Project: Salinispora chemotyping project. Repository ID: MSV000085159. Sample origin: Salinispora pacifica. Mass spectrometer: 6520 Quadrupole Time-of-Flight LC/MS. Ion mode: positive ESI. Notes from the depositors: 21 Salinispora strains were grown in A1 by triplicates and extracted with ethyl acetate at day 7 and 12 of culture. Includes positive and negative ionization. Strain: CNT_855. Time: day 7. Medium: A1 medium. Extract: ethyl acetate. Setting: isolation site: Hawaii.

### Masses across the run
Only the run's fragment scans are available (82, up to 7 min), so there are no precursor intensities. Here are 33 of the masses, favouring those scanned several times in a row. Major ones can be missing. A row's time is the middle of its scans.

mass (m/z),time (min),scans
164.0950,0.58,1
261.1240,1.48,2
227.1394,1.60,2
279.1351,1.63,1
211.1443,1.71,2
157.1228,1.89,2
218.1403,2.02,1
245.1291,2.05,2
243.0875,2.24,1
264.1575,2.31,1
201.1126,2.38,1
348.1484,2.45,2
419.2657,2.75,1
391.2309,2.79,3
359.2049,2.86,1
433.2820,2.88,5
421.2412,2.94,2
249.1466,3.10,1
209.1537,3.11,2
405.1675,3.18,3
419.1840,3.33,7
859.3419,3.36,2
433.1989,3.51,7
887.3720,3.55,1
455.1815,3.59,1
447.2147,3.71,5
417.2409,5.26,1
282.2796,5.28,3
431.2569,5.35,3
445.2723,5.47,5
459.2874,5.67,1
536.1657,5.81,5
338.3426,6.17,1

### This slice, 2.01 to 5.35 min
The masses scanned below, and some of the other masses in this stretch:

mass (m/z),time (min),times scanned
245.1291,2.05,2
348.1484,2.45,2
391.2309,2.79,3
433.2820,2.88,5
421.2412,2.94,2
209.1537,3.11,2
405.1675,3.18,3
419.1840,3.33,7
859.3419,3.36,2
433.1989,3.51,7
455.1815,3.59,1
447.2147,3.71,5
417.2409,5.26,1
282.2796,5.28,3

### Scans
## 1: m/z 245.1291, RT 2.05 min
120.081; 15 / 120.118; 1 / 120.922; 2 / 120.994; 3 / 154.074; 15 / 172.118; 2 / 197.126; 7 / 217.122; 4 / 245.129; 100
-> cyclo(L-Phe-D-Pro), O=C1NC(Cc2ccccc2)C(=O)N2CCCC12 or a close isomer (C14H16N2O2, [M+H]+). Estimated probability 0.96. Class: Carboxylic acids and derivatives.
Annotated peaks:
m/z 120.081 C8H10N+
m/z 154.074 C7H10N2O2+•
m/z 245.129 C14H17N2O2+ precursor

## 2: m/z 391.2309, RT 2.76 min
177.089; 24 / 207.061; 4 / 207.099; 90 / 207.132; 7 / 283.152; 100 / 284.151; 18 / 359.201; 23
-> Putatively Hexa(methoxymethyl)melamine (C15H30N6O6, [M+H]+): COCN(COC)c1nc(N(COC)COC)nc(N(COC)COC)n1 Isomers are not excluded.
Annotated peaks:
m/z 177.089 C7H9N6+
m/z 207.099 C8H11N6O+
m/z 283.152 C13H21N3O4+•
m/z 359.201 C14H27N6O5+ loss of CH4O

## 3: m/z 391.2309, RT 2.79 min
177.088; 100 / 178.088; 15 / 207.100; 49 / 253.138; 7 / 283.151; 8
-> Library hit: Hexa(methoxymethyl)melamine; C15H30N6O6; [M+H]+; COCN(COC)c1nc(N(COC)COC)nc(N(COC)COC)n1. Regioisomers cannot be ruled out by MS2.
Annotated peaks:
m/z 177.088 C7H9N6+
m/z 253.138 C9H21N2O6+

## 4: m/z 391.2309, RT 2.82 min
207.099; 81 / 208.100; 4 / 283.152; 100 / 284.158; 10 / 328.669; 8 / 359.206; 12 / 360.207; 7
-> Level 2: Hexa(methoxymethyl)melamine | C15H30N6O6 | [M+H]+ | O(C)CN(COC)c1nc(N(COC)COC)nc(N(COC)COC)n1.
Annotated peaks:
m/z 207.099 C8H11N6O+
m/z 283.152 C13H21N3O4+•
m/z 359.206 C14H27N6O5+ loss of CH4O

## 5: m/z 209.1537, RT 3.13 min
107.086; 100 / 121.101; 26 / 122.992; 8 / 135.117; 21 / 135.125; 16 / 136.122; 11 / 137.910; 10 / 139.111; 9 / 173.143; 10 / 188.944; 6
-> The ion is C13H21O2+. Estimated probability 0.98.
Chance of each structure for C13H20O2 [M+H]+:
COC(=O)CCC1(C)C2CC3C(C2)C31C (0.11)
Lignyl acetate, CC(=O)OCCC1=CCC2CC1C2(C)C (0.07)
other (0.82)
Annotated peaks:
m/z 107.086 C8H11+
m/z 121.101 C9H13+ loss of C4H8O2
m/z 135.117 C10H15+ loss of C3H6O2
m/z 139.111 C9H15O+ loss of C4H6O

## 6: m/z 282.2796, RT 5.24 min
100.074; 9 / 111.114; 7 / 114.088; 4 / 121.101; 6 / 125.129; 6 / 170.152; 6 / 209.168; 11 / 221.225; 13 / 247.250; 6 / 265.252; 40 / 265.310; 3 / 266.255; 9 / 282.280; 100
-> C18H36NO+; most likely C18H35NO as [M+H]+. No structure assigned. Estimated probability 0.92.
Annotated peaks:
m/z 121.101 C9H13+
m/z 170.152 C10H20NO+
m/z 221.225 C16H29+ loss of C2H7NO
m/z 265.252 C18H33O+ loss of NH3
m/z 282.280 C18H36NO+ precursor

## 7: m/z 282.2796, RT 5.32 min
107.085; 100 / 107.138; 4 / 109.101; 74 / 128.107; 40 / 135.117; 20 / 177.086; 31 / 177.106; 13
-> The ion is C18H36NO+. Estimated probability 0.98.
Annotated peaks:
m/z 107.085 C8H11+
m/z 109.101 C8H13+
m/z 128.107 C7H14NO+
m/z 135.117 C10H15+

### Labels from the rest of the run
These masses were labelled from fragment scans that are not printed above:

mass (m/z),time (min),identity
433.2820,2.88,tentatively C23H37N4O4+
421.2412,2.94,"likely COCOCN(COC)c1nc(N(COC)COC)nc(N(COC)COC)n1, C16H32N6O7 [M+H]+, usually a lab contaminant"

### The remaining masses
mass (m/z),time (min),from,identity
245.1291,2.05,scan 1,"cyclo(L-Phe-D-Pro) or an isomer, C14H16N2O2 [M+H]+"
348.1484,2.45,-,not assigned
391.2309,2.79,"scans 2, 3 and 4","putatively Hexa(methoxymethyl)melamine, C15H30N6O6 [M+H]+, usually a lab contaminant"
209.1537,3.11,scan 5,C13H21O2+
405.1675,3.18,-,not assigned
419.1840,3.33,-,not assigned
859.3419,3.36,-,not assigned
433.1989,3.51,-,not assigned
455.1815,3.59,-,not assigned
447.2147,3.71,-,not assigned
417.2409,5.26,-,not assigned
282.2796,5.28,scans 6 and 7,probably C18H35NO [M+H]+